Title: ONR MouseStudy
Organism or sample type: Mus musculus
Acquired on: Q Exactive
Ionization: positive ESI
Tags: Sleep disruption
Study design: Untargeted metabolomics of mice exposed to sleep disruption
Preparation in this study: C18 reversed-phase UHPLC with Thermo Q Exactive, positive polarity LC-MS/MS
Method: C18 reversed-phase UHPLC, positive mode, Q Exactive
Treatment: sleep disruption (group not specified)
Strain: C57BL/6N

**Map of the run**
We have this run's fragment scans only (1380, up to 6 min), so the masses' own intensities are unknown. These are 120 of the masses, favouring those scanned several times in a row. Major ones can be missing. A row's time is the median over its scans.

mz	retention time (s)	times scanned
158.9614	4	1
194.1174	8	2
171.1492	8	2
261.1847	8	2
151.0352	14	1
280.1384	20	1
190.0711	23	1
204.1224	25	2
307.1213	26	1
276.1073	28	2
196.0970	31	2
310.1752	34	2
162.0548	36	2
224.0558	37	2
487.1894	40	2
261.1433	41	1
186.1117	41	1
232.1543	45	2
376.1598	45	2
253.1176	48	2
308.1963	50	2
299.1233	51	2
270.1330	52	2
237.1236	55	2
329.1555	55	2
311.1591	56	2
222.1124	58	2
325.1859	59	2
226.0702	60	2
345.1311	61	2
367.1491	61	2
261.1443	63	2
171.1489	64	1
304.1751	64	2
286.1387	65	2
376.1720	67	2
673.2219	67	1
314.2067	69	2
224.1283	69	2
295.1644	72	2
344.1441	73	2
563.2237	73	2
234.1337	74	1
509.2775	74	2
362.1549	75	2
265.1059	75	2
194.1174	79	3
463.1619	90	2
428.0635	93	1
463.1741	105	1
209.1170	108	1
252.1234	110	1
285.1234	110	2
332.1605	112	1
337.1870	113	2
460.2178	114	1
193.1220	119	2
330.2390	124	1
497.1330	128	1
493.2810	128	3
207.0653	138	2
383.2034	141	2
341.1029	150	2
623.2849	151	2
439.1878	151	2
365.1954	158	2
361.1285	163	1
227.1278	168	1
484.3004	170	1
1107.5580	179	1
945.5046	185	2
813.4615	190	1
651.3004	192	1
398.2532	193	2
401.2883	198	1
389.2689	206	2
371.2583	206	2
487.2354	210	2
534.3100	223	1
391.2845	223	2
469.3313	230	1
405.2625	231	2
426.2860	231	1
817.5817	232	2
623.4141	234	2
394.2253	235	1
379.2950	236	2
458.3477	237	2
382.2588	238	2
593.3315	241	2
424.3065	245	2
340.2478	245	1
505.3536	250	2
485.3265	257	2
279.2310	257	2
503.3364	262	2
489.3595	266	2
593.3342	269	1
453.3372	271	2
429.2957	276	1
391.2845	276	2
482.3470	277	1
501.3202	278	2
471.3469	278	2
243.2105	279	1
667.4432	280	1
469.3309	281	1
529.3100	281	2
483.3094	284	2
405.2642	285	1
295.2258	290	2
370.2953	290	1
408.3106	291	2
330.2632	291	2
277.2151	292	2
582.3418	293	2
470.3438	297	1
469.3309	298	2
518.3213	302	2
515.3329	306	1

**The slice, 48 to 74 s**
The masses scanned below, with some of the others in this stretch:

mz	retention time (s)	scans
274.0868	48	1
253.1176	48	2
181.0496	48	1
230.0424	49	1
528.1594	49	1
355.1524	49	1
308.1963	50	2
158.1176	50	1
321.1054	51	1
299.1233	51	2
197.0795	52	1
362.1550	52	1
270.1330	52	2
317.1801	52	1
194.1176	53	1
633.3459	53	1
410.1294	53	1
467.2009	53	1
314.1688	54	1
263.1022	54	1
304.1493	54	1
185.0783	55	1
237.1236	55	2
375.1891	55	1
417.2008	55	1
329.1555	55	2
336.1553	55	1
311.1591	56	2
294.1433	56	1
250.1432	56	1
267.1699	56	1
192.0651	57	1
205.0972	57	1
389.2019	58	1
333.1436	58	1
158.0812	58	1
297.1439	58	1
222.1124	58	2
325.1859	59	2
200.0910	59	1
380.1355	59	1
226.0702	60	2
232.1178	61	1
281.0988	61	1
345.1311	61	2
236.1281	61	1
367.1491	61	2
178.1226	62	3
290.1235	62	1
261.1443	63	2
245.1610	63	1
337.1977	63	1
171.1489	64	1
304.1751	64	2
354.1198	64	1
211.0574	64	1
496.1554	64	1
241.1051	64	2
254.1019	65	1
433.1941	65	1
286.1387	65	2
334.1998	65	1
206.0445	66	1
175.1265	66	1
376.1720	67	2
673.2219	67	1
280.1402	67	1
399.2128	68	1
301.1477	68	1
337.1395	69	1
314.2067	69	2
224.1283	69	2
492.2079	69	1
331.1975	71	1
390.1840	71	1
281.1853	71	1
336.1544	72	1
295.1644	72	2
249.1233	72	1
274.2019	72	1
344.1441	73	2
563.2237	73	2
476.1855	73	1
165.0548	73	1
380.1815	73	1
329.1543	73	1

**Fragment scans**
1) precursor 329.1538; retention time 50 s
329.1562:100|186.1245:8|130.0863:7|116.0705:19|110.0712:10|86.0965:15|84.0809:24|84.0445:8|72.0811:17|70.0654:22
Low-mass fragments fit 130.0863 C6H12NO2+, 116.0705 C5H10NO2+, 110.0712 C5H8N3+, 86.0965 C5H12N+, 84.0809 C5H10N+, 84.0445 C4H6NO+, 72.0811 C4H10N+, 70.0654 C4H8N+.

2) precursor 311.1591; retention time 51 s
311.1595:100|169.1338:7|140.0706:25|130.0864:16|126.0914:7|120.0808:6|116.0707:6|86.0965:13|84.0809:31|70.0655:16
Best ion formula, uncertain: C15H23N2O5+.
Fragment ions: 70.0655 = C4H8N+; 84.0809 = C5H10N+; 86.0965 = C5H12N+; 116.0707 = C5H10NO2+ (loss of C10H13NO3); 120.0808 = C8H10N+ (loss of C7H13NO5); 126.0914 = C7H12NO+ (loss of C8H11NO4); 130.0864 = C6H12NO2+ (loss of C9H11NO3); 140.0706 = C7H10NO2+ (loss of C8H13NO3); 169.1338 = C9H17N2O+ (loss of C6H6O4); 311.1595 = C15H23N2O5+ (precursor)

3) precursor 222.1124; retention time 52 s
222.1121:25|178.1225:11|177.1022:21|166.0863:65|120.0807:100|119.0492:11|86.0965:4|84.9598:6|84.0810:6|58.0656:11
C12H15NO3, [M+H]+, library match (level 2). SMILES CCC(=O)NC(Cc1ccccc1)C(=O)O.
Fragment ions: 58.0656 = C3H8N+ (loss of C9H8O3); 84.0810 = C5H10N+ (loss of C7H6O3); 86.0965 = C5H12N+ (loss of C7H4O3); 119.0492 = C8H7O+ (loss of C4H9NO2); 120.0807 = C8H10N+ phenylalanine immonium; 166.0863 = C9H12NO2+ (loss of C3H4O); 178.1225 = C11H16NO+ (loss of CO2); 222.1121 = C12H16NO3+ (precursor)

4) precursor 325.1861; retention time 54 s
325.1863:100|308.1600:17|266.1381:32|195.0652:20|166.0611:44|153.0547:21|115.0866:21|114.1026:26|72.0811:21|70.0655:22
Best ion formula, uncertain: C15H25N4O4+. This ion alone may not settle the call.
Fragment ions: 70.0655 = C4H8N+; 72.0811 = C4H10N+; 114.1026 = C5H12N3+; 115.0866 = C5H11N2O+; 153.0547 = C8H9O3+ (loss of C7H16N4O); 166.0611 = C7H8N3O2+ (loss of C8H17NO2); 195.0652 = C10H11O4+ (loss of C5H14N4); 266.1381 = C14H20NO4+ (loss of CH5N3); 308.1600 = C15H22N3O4+ (loss of NH3); 325.1863 = C15H25N4O4+ (precursor)

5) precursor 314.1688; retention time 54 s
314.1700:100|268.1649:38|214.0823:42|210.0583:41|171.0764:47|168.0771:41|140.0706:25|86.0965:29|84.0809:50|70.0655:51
Best ion formula, uncertain: C14H24N3O5+. This scan alone may not settle the call.
Fragment ions: 70.0655 = C4H8N+; 84.0809 = C5H10N+; 86.0965 = C5H12N+; 140.0706 = C7H10NO2+ (loss of C7H14N2O3); 168.0771 = C7H10N3O2+ (loss of C7H14O3); 171.0764 = C7H11N2O3+ (loss of C7H13NO2); 214.0823 = C8H12N3O4+ (loss of C6H12O); 268.1649 = C13H22N3O3+ (loss of CH2O2); 314.1700 = C14H24N3O5+ (precursor)

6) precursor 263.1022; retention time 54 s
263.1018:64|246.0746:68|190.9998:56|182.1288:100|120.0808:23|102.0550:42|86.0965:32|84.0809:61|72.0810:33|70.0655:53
Ion formula C13H15N2O4+; adduct and structure open. This ion alone may not settle the call.
Fragment ions: 70.0655 = C4H8N+ (loss of C9H7NO4); 72.0810 = C4H10N+ (loss of C9H5NO4); 84.0809 = C5H10N+ (loss of C8H5NO4); 102.0550 = C4H8NO2+ (loss of C9H7NO2); 120.0808 = C8H10N+ (loss of C5H5NO4); 263.1018 = C13H15N2O4+ (precursor)

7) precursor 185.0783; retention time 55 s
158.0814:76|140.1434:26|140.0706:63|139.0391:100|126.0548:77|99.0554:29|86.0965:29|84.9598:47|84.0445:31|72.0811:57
Low-mass fragments fit 139.0391 C7H7O3+.

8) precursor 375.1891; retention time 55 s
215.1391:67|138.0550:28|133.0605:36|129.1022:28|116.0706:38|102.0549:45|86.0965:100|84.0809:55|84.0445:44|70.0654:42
Ion C15H27N4O7+, likely [M+H]+ of C15H26N4O7; structure open.
Fragment ions: 70.0654 = C4H8N+; 84.0445 = C4H6NO+; 84.0809 = C5H10N+; 86.0965 = C5H12N+; 102.0549 = C4H8NO2+; 116.0706 = C5H10NO2+; 129.1022 = C6H13N2O+; 133.0605 = C4H9N2O3+; 138.0550 = C7H8NO2+; 215.1391 = C10H19N2O3+ (loss of C5H8N2O4)

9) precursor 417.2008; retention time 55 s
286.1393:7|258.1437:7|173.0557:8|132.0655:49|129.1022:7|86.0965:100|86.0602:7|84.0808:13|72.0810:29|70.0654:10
Ion C17H29N4O8+, likely [M+H]+ of C17H28N4O8; structure open.
Fragment ions: 70.0654 = C4H8N+; 72.0810 = C4H10N+; 84.0808 = C5H10N+; 86.0602 = C4H8NO+; 86.0965 = C5H12N+; 129.1022 = C6H13N2O+; 132.0655 = C5H10NO3+; 173.0557 = C6H9N2O4+; 258.1437 = C11H20N3O4+ (loss of C6H9NO4); 286.1393 = C12H20N3O5+ (loss of C5H9NO3)

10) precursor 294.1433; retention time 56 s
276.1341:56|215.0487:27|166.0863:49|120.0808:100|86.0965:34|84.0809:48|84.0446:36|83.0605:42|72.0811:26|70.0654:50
Tentatively Gln-Phe, NC(=O)CCC(N)C(=O)NC(Cc1ccccc1)C(=O)O or a related isomer (C14H19N3O4, [M+H]+). Class: Carboxylic acids and derivatives.
Fragment ions: 70.0654 = C4H8N+; 72.0811 = C4H10N+; 83.0605 = C4H7N2+; 84.0446 = C4H6NO+; 84.0809 = C5H10N+; 86.0965 = C5H12N+; 120.0808 = C8H10N+ (loss of C6H10N2O4); 166.0863 = C9H12NO2+ (loss of C5H8N2O2); 276.1341 = C14H18N3O3+ (loss of H2O)

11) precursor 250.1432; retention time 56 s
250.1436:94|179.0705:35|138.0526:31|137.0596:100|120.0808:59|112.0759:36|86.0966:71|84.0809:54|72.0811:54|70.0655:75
Ion formula C14H20NO3+; adduct and structure open.
Fragment ions: 70.0655 = C4H8N+ (loss of C10H12O3); 72.0811 = C4H10N+ (loss of C10H10O3); 84.0809 = C5H10N+ (loss of C9H10O3); 86.0966 = C5H12N+ (loss of C9H8O3); 112.0759 = C6H10NO+ (loss of C8H10O2); 120.0808 = C8H10N+ (loss of C6H10O3); 137.0596 = C8H9O2+ (loss of C6H11NO); 179.0705 = C10H11O3+ (loss of C4H9N); 250.1436 = C14H20NO3+ (precursor)

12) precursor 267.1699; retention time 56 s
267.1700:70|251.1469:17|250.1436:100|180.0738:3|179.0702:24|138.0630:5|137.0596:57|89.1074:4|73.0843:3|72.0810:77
[M+H]+ of C14H22N2O3, probably COc1cc(CCC(=O)NCCCCN)ccc1O. Class: Phenols.
Fragment ions: 72.0810 = C4H10N+ (loss of C10H13NO3); 137.0596 = C8H9O2+ (loss of C6H14N2O); 179.0702 = C10H11O3+ (loss of C4H12N2); 250.1436 = C14H20NO3+ (loss of NH3); 267.1700 = C14H23N2O3+ (precursor)
Possible structures for C14H22N2O3 [M+H]+ (probability): COc1cc(CCC(=O)NCCCCN)ccc1O (0.76); something else (0.24)

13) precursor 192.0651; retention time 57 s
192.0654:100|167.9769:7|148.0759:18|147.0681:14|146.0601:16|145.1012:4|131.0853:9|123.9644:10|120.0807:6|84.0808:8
Ion formula C10H10NO3+; adduct and structure open. Possibly formed in the source.
Fragment ions: 120.0807 = C8H10N+ (loss of C2O3); 146.0601 = C9H8NO+ (loss of CH2O2); 147.0681 = C9H9NO+•; 148.0759 = C9H10NO+ (loss of CO2); 192.0654 = C10H10NO3+ (precursor)

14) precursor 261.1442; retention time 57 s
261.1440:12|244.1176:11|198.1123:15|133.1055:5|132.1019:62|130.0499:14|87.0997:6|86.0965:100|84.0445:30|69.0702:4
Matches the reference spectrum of gamma-Glutamylleucine. Formula C11H20N2O5, ion [M+H]+, structure C(C(C)C)C(N=C(O)CCC(N)C(=O)O)C(=O)O. Stereochemistry is not determined. Class: Organic acids and derivatives / Carboxylic acids and derivatives.
Fragment ions: 84.0445 = C4H6NO+ (loss of C7H15NO4); 86.0965 = C5H12N+ (loss of C6H9NO5); 130.0499 = C5H8NO3+ (loss of C6H13NO2); 132.1019 = C6H14NO2+ (loss of C5H7NO3); 198.1123 = C10H16NO3+ (loss of CH5NO2); 244.1176 = C11H18NO5+ (loss of NH3); 261.1440 = C11H21N2O5+ (precursor)

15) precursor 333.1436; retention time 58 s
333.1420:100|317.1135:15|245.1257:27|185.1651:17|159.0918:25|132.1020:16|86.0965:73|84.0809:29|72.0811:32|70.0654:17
Low-mass fragments fit 159.0918 C10H11N2+, 132.1020 C6H14NO2+, 86.0965 C5H12N+, 84.0809 C5H10N+, 72.0811 C4H10N+, 70.0654 C4H8N+. Candidate ion formulas, none certain: C17H21N2O5+ 0.41.

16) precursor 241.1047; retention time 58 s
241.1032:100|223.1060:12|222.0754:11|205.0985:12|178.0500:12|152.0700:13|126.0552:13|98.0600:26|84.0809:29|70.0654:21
Low-mass fragments fit 84.0809 C5H10N+, 70.0654 C4H8N+.

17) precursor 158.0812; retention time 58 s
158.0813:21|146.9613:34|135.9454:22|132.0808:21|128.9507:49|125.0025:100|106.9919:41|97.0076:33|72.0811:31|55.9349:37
Best ion formula, uncertain: C7H12NO3+. Some main peaks are unassigned, so the spectrum may be mixed.

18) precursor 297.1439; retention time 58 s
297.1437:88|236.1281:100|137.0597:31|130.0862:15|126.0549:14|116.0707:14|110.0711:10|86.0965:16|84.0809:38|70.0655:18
Best ion formula, uncertain: C14H21N2O5+.
Fragment ions: 70.0655 = C4H8N+; 84.0809 = C5H10N+; 86.0965 = C5H12N+; 116.0707 = C5H10NO2+ (loss of C9H11NO3); 126.0549 = C6H8NO2+ (loss of C8H13NO3); 130.0862 = C6H12NO2+ (loss of C8H9NO3); 137.0597 = C8H9O2+ (loss of C6H12N2O3); 236.1281 = C13H18NO3+ (loss of CH3NO2); 297.1437 = C14H21N2O5+ (precursor)

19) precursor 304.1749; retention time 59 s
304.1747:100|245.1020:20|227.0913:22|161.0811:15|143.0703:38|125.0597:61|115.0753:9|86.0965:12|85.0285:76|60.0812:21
Fragments are those of a acylcarnitine. Mass fits CAR 7:1;O2, C14H25NO6, as [M+H]+. The places of the oxygens and of any double bond are not determined.
Fragment ions: 60.0812 = C3H10N+; 85.0285 = C4H5O2+; 86.0965 = C5H12N+; 115.0753 = C6H11O2+ (loss of C8H15NO4); 125.0597 = C7H9O2+ (loss of C7H17NO4); 143.0703 = C7H11O3+ (loss of C7H15NO3); 161.0811 = C7H13O4+ (loss of C7H13NO2); 227.0913 = C11H15O5+; 245.1020 = C11H17O6+ (loss of C3H9N); 304.1747 = C14H26NO6+ (precursor)

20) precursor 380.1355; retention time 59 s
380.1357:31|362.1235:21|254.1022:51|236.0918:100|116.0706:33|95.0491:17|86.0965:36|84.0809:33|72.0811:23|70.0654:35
Best ion formula, uncertain: C18H22NO8+. This scan alone may not settle the call.
Fragment ions: 70.0654 = C4H8N+; 72.0811 = C4H10N+; 84.0809 = C5H10N+; 86.0965 = C5H12N+; 95.0491 = C6H7O+; 116.0706 = C5H10NO2+; 236.0918 = C12H14NO4+ (loss of C6H8O4); 254.1022 = C12H16NO5+ (loss of C6H6O3); 362.1235 = C18H20NO7+ (loss of H2O); 380.1357 = C18H22NO8+ (precursor)

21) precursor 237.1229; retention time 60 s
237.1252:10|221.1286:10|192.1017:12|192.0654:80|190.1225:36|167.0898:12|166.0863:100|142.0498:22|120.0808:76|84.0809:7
Ion formula C12H17N2O3+; adduct and structure open. Class: Carboxylic acids and derivatives.
Fragment ions: 84.0809 = C5H10N+ (loss of C7H7NO3); 120.0808 = C8H10N+ (loss of C4H7NO3); 142.0498 = C6H8NO3+ (loss of C6H9N); 166.0863 = C9H12NO2+ (loss of C3H5NO); 192.0654 = C10H10NO3+ (loss of C2H7N); 192.1017 = C11H14NO2+ (loss of CH3NO); 237.1252 = C12H17N2O3+ (precursor)
Possible structures for C12H16N2O3 [M+H]+ (probability): Ala-phe, CC(N)C(=O)NC(Cc1ccccc1)C(=O)O (0.29); 2-(ethylcarbamoylamino)-3-phenylpropanoic acid, CCNC(=O)NC(Cc1ccccc1)C(=O)O (0.08); beta-Ala-Phe, NCCC(=O)NC(Cc1ccccc1)C(=O)O (0.03); something else (0.60)

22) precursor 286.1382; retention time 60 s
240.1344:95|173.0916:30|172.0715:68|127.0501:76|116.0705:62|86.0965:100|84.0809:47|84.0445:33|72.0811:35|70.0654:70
Best ion formula, uncertain: C12H20N3O5+. This ion alone may not settle the call.
Fragment ions: 70.0654 = C4H8N+; 72.0811 = C4H10N+; 84.0445 = C4H6NO+; 84.0809 = C5H10N+; 86.0965 = C5H12N+; 116.0705 = C5H10NO2+ (loss of C7H10N2O3); 127.0501 = C5H7N2O2+ (loss of C7H13NO3); 172.0715 = C6H10N3O3+ (loss of C6H10O2); 173.0916 = C7H13N2O3+ (loss of C5H7NO2); 240.1344 = C11H18N3O3+ (loss of CH2O2)

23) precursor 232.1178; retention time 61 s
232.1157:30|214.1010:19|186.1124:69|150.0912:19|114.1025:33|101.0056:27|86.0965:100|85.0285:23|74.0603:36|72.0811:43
Ion C10H18NO5+, likely [M+H]+ of C10H17NO5; structure open. Class: Carboxylic acids and derivatives. This scan alone may not settle the call.
Fragment ions: 72.0811 = C4H10N+ (loss of C6H8O5); 74.0603 = C3H8NO+ (loss of C7H10O4); 85.0285 = C4H5O2+ (loss of C6H13NO3); 86.0965 = C5H12N+ (loss of C5H6O5); 150.0912 = C9H12NO+; 186.1124 = C9H16NO3+ (loss of CH2O2); 232.1157 = C10H18NO5+ (precursor)

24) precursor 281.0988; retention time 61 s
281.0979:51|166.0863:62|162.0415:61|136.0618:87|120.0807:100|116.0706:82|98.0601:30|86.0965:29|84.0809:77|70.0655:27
[M+H]+ of C10H12N6O4, probably 3-hydroxy-2-(7H-purin-6-ylcarbamoylamino)butanoic acid, CC(O)C(NC(=O)Nc1ncnc2nc[nH]c12)C(=O)O.
Fragment ions: 70.0655 = C4H8N+; 84.0809 = C5H10N+ (loss of C5H3N5O4); 98.0601 = C5H8NO+ (loss of C5H5N5O3); 116.0706 = C5H10NO2+ (loss of C5H3N5O2); 136.0618 = C5H6N5+ protonated adenine; 162.0415 = C6H4N5O+ (loss of C4H9NO3); 281.0979 = C10H13N6O4+ (precursor)
Possible structures for C10H12N6O4 [M+H]+ (probability): 3-hydroxy-2-(7H-purin-6-ylcarbamoylamino)butanoic acid, CC(O)C(NC(=O)Nc1ncnc2nc[nH]c12)C(=O)O (0.71); something else (0.29)

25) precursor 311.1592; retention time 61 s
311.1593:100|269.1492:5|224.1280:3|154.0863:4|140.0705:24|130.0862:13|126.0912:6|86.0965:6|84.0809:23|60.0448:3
Ion C15H23N2O5+, likely [M+H]+ of C15H22N2O5; structure open. Class: Carboxylic acids and derivatives.
Fragment ions: 60.0448 = C2H6NO+; 84.0809 = C5H10N+; 86.0965 = C5H12N+; 126.0912 = C7H12NO+ (loss of C8H11NO4); 130.0862 = C6H12NO2+ (loss of C9H11NO3); 140.0705 = C7H10NO2+ (loss of C8H13NO3); 154.0863 = C8H12NO2+ (loss of C7H11NO3); 224.1280 = C12H18NO3+ (loss of C3H5NO2); 269.1492 = C13H21N2O4+ (loss of C2H2O); 311.1593 = C15H23N2O5+ (precursor)
Possible structures for C15H22N2O5 [M+H]+ (probability): COc1cn(CCCCC(NC(C)=O)C(=O)O)c(C)cc1=O (in silico) (0.07); CCc1c(O)c(=O)ccn1CCCCC(NC(C)=O)C(=O)O (in silico) (0.03); something else (0.90)

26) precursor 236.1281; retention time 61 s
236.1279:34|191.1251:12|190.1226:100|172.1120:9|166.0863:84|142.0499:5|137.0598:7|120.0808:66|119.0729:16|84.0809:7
Ion formula C13H18NO3+; adduct and structure open. Class: Carboxylic acids and derivatives.
Fragment ions: 84.0809 = C5H10N+ (loss of C8H8O3); 119.0729 = C8H9N+•; 120.0808 = C8H10N+ (loss of C5H8O3); 137.0598 = C8H9O2+ (loss of C5H9NO); 142.0499 = C6H8NO3+ (loss of C7H10); 166.0863 = C9H12NO2+ (loss of C4H6O); 172.1120 = C12H14N+ (loss of CH2O2 + H2O); 190.1226 = C12H16NO+ (loss of CH2O2); 236.1279 = C13H18NO3+ (precursor)

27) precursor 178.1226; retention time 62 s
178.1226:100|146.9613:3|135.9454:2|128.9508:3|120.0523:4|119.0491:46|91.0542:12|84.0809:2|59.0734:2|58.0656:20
Ion formula C11H16NO+; adduct and structure open.
Fragment ions: 58.0656 = C3H8N+ (loss of C8H8O); 84.0809 = C5H10N+ (loss of C6H6O); 91.0542 = C7H7+ (loss of C4H9NO); 119.0491 = C8H7O+ (loss of C3H9N); 178.1226 = C11H16NO+ (precursor)
Possible structures for C11H16NO [M]+ (probability): (3-formylphenyl)methyl-trimethylazanium, C[N+](C)(C)Cc1cccc(C=O)c1 (0.18); (2-formylphenyl)methyl-trimethylazanium, C[N+](C)(C)Cc1ccccc1C=O (0.18); trimethyl(phenacyl)azanium, C[N+](C)(C)CC(=O)c1ccccc1 (0.16); (4-formylphenyl)methyl-trimethylazanium, C[N+](C)(C)Cc1ccc(C=O)cc1 (0.04); something else (0.44)

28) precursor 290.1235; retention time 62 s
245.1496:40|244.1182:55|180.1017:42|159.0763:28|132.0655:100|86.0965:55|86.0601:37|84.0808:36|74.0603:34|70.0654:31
Ion C12H20NO7+, likely [M+H]+ of C12H19NO7; structure open. This scan alone may not settle the call.
Fragment ions: 70.0654 = C4H8N+; 74.0603 = C3H8NO+; 84.0808 = C5H10N+; 86.0601 = C4H8NO+; 86.0965 = C5H12N+; 132.0655 = C5H10NO3+ (loss of C7H10O4); 180.1017 = C10H14NO2+ (loss of C2H6O5); 244.1182 = C11H18NO5+ (loss of CH2O2)

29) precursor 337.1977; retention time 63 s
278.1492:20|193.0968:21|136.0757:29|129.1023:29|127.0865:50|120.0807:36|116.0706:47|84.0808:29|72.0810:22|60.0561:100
Low-mass fragments fit 136.0757 C8H10NO+, 129.1023 C6H13N2O+, 120.0807 C8H10N+, 116.0706 C5H10NO2+, 84.0808 C5H10N+, 72.0810 C4H10N+. Candidate ion formulas, none certain: C15H25N6O3+ 0.17.

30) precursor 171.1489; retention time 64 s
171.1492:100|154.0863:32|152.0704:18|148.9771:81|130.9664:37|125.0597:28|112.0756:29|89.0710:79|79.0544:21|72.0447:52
Ion C9H19N2O+, likely [M+H]+ of C9H18N2O; structure open.

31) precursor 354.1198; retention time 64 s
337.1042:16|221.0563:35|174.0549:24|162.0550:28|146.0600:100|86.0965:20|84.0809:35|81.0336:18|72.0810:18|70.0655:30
Ion C16H20NO8+, likely [M+H]+ of C16H19NO8; structure open.
Fragment ions: 70.0655 = C4H8N+; 72.0810 = C4H10N+; 81.0336 = C5H5O+; 84.0809 = C5H10N+; 86.0965 = C5H12N+; 146.0600 = C9H8NO+; 162.0550 = C9H8NO2+ (loss of C7H12O6); 174.0549 = C10H8NO2+ (loss of C6H12O6)
Possible structures for C16H19NO8 [M+H]+ (probability): 2-oxindole-3-acetyl-glucose, O=C(CC1C(=O)Nc2ccccc21)OC1OC(CO)C(O)C(O)C1O (0.14); O=C(Cc1c[nH]c2ccc(O)cc12)OC1C(O)C(O)C(O)C(O)C1O (in silico) (0.10); something else (0.76)

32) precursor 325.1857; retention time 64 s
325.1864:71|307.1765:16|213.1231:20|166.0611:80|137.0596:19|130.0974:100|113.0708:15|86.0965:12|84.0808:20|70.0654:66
Best ion formula, uncertain: C15H25N4O4+. This scan alone may not settle the call.
Fragment ions: 70.0654 = C4H8N+; 84.0808 = C5H10N+; 86.0965 = C5H12N+; 113.0708 = C5H9N2O+; 130.0974 = C5H12N3O+ (loss of C10H13NO3); 137.0596 = C8H9O2+ (loss of C7H16N4O2); 166.0611 = C7H8N3O2+ (loss of C8H17NO2); 213.1231 = C10H17N2O3+ (loss of C5H8N2O); 307.1765 = C15H23N4O3+ (loss of H2O); 325.1864 = C15H25N4O4+ (precursor)

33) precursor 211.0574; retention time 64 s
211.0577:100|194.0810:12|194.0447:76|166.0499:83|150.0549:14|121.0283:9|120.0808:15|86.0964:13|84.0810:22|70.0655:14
Unknown.

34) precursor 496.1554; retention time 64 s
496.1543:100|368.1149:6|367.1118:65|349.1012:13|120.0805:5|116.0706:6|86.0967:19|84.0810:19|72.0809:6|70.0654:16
Best ion formula, uncertain: C20H23N7NaO7+.
Fragment ions: 70.0654 = C4H8N+; 72.0809 = C4H10N+; 84.0810 = C5H10N+; 86.0967 = C5H12N+; 116.0706 = C5H10NO2+; 120.0805 = C8H10N+; 367.1118 = C15H16N6NaO4+ (loss of C5H7NO3); 496.1543 = C20H23N7NaO7+ (precursor)

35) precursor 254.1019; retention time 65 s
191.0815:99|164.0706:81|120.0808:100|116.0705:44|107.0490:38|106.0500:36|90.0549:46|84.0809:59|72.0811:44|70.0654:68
Ion C12H16NO5+, likely [M+H]+ of C12H15NO5; structure open.
Fragment ions: 70.0654 = C4H8N+ (loss of C8H8O5); 72.0811 = C4H10N+ (loss of C8H6O5); 84.0809 = C5H10N+ (loss of C7H6O5); 90.0549 = C3H8NO2+ (loss of C9H8O3); 106.0500 = C3H8NO3+ (loss of C9H8O2); 107.0490 = C7H7O+ (loss of C5H9NO4); 116.0705 = C5H10NO2+ (loss of C7H6O3); 120.0808 = C8H10N+ (loss of C4H6O5); 164.0706 = C9H10NO2+ (loss of C3H6O3)
Possible structures for C12H15NO5 [M+H]+ (probability): O=C(CCc1ccc(O)cc1)NC(CO)C(=O)O (in silico) (0.14); N-Lactoyl-tyrosine (N-Lac-Tyr), CC(O)C(=O)NC(Cc1ccc(O)cc1)C(=O)O (0.05); O=C(CCc1ccccc1O)NC(CO)C(=O)O (0.04); something else (0.77)

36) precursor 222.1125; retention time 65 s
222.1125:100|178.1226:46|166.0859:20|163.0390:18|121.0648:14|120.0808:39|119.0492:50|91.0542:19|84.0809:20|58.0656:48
Ion formula C12H16NO3+; adduct and structure open.
Fragment ions: 58.0656 = C3H8N+ (loss of C9H8O3); 84.0809 = C5H10N+ (loss of C7H6O3); 91.0542 = C7H7+ (loss of C5H9NO3); 119.0492 = C8H7O+ (loss of C4H9NO2); 120.0808 = C8H10N+ (loss of C4H6O3); 121.0648 = C8H9O+ (loss of C4H7NO2); 163.0390 = C9H7O3+ (loss of C3H9N); 166.0859 = C9H12NO2+ (loss of C3H4O); 178.1226 = C11H16NO+ (loss of CO2); 222.1125 = C12H16NO3+ (precursor)

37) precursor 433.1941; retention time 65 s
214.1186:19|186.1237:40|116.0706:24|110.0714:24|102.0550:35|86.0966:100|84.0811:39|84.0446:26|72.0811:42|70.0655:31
Ion C17H29N4O9+, likely [M+H]+ of C17H28N4O9; structure open.
Fragment ions: 70.0655 = C4H8N+; 72.0811 = C4H10N+; 84.0446 = C4H6NO+; 84.0811 = C5H10N+; 86.0966 = C5H12N+; 102.0550 = C4H8NO2+; 110.0714 = C5H8N3+; 116.0706 = C5H10NO2+; 186.1237 = C8H16N3O2+; 214.1186 = C9H16N3O3+

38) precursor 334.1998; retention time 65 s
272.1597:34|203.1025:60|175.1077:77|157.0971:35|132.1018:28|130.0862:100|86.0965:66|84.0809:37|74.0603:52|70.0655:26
Low-mass fragments fit 86.0965 C5H12N+, 84.0809 C5H10N+, 74.0603 C3H8NO+, 70.0655 C4H8N+.

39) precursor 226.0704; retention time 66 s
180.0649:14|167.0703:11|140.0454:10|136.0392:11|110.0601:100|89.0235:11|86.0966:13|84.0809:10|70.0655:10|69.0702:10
Ion C10H12NO5+, likely [M+H]+ of C10H11NO5; structure open.
Fragment ions: 69.0702 = C5H9+ (loss of C5H3NO5); 70.0655 = C4H8N+ (loss of C6H4O5); 89.0235 = C3H5O3+ (loss of C7H7NO2); 110.0601 = C6H8NO+ (loss of C4H4O4); 136.0392 = C7H6NO2+ (loss of C3H6O3); 167.0703 = C9H11O3+ (loss of CHNO2); 180.0649 = C9H10NO3+ (loss of CH2O2)

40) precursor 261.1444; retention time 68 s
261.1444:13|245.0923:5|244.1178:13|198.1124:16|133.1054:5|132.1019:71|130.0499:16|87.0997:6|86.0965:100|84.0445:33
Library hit: gamma-Glutamylleucine; C11H20N2O5; [M+H]+; CC(C)CC(N=C(O)CCC(N)C(=O)O)C(=O)O. Stereochemistry is not determined. (Organic acids and derivatives > Carboxylic acids and derivatives).
Fragment ions: 84.0445 = C4H6NO+ (loss of C7H15NO4); 86.0965 = C5H12N+ (loss of C6H9NO5); 130.0499 = C5H8NO3+ (loss of C6H13NO2); 132.1019 = C6H14NO2+ (loss of C5H7NO3); 198.1124 = C10H16NO3+ (loss of CH5NO2); 244.1178 = C11H18NO5+ (loss of NH3); 261.1444 = C11H21N2O5+ (precursor)

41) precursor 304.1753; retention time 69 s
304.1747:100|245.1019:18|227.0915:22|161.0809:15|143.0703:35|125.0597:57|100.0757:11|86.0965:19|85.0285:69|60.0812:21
Fragments are those of a acylcarnitine. Mass fits CAR 7:1;O2, C14H25NO6, as [M+H]+.
Fragment ions: 60.0812 = C3H10N+; 85.0285 = C4H5O2+; 86.0965 = C5H12N+; 100.0757 = C5H10NO+; 125.0597 = C7H9O2+ (loss of C7H17NO4); 143.0703 = C7H11O3+ (loss of C7H15NO3); 161.0809 = C7H13O4+ (loss of C7H13NO2); 227.0915 = C11H15O5+; 245.1019 = C11H17O6+ (loss of C3H9N); 304.1747 = C14H26NO6+ (precursor)

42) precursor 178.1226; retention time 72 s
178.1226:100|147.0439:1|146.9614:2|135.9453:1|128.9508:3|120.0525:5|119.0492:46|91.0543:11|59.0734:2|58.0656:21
Ion formula C11H16NO+; adduct and structure open. Class: Benzene and substituted derivatives.
Fragment ions: 58.0656 = C3H8N+ (loss of C8H8O); 91.0543 = C7H7+ (loss of C4H9NO); 119.0492 = C8H7O+ (loss of C3H9N); 178.1226 = C11H16NO+ (precursor)
Possible structures for C11H16NO [M]+ (probability): (3-formylphenyl)methyl-trimethylazanium, C[N+](C)(C)Cc1cccc(C=O)c1 (0.34); (2-formylphenyl)methyl-trimethylazanium, C[N+](C)(C)Cc1ccccc1C=O (0.27); trimethyl(phenacyl)azanium, C[N+](C)(C)CC(=O)c1ccccc1 (0.16); (4-formylphenyl)methyl-trimethylazanium, C[N+](C)(C)Cc1ccc(C=O)cc1 (0.04); something else (0.19)

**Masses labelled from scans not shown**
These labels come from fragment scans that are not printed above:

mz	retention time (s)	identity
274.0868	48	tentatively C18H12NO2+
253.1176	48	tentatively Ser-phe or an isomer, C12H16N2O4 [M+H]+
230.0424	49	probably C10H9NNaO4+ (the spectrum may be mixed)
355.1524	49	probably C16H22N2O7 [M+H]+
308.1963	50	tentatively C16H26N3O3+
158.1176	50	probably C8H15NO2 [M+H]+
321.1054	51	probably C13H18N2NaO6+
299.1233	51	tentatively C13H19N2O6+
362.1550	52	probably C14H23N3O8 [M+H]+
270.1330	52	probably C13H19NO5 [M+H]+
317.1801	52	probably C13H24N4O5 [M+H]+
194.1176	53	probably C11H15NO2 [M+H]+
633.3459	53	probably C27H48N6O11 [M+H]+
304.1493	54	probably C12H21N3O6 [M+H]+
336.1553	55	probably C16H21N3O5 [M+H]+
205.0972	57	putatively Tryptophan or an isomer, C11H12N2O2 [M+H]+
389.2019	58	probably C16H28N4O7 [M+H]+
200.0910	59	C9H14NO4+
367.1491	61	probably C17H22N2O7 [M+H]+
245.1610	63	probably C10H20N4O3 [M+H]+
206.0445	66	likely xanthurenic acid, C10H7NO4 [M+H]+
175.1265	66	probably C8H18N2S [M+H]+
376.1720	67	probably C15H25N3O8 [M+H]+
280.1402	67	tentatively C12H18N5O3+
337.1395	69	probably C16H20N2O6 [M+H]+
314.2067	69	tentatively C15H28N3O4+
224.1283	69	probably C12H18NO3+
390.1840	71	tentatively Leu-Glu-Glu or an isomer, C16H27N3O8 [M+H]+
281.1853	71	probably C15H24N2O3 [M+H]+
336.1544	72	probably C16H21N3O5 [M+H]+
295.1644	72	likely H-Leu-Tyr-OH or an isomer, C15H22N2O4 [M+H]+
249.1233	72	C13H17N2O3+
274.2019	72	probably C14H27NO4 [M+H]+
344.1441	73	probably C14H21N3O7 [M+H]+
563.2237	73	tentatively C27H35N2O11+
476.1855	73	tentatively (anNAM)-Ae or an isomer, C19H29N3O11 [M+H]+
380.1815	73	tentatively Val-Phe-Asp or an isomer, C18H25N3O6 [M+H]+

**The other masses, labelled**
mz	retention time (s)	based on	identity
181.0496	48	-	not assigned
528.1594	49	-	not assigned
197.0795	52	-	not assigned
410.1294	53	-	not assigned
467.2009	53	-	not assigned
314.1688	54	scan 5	tentatively C14H24N3O5+
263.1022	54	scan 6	probably C13H15N2O4+
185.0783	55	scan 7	not assigned
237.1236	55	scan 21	C12H17N2O3+
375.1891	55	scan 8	probably C15H26N4O7 [M+H]+
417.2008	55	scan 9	probably C17H28N4O8 [M+H]+
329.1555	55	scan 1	not assigned
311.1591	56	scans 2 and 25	probably C15H22N2O5 [M+H]+
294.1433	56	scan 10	tentatively Gln-Phe or an isomer, C14H19N3O4 [M+H]+
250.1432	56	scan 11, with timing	probably [M+H-NH3]+ of the molecule that gives 267.1699 (likely COc1cc(CCC(=O)NCCCCN)ccc1O)
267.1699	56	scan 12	likely COc1cc(CCC(=O)NCCCCN)ccc1O, C14H22N2O3 [M+H]+
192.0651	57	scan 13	C10H10NO3+
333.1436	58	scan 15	not assigned
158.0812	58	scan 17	tentatively C7H12NO3+ (the spectrum may be mixed)
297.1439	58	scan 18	tentatively C14H21N2O5+
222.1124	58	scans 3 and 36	putatively CCC(=O)NC(Cc1ccccc1)C(=O)O, C12H15NO3 [M+H]+
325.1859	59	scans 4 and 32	tentatively C15H25N4O4+
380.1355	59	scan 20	tentatively C18H22NO8+
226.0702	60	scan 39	probably C10H11NO5 [M+H]+
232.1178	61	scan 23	probably C10H17NO5 [M+H]+
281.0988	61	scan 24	likely 3-hydroxy-2-(7H-purin-6-ylcarbamoylamino)butanoic acid, C10H12N6O4 [M+H]+
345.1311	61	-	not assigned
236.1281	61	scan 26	C13H18NO3+
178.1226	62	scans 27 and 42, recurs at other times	C11H16NO+ (perhaps background, or a peak's tail)
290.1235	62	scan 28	probably C12H19NO7 [M+H]+
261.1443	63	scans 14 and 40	putatively gamma-Glutamylleucine or an isomer, C11H20N2O5 [M+H]+
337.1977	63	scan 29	not assigned
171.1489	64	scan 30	probably C9H18N2O [M+H]+
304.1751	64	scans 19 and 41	CAR 7:1;O2, C14H25NO6 [M+H]+
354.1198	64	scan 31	probably C16H19NO8 [M+H]+
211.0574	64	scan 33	not assigned
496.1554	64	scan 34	tentatively C20H23N7NaO7+
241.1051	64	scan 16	not assigned
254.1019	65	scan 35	probably C12H15NO5 [M+H]+
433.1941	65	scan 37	probably C17H28N4O9 [M+H]+
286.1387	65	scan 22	tentatively C12H20N3O5+
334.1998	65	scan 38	not assigned
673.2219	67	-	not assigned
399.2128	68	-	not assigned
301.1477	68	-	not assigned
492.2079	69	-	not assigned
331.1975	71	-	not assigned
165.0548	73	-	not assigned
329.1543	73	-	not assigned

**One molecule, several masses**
- At 56 s, 2 masses probably come from one molecule, likely COc1cc(CCC(=O)NCCCCN)ccc1O (C14H22N2O3): 267.1699 [M+H]+ and 250.1432 [M+H-NH3]+.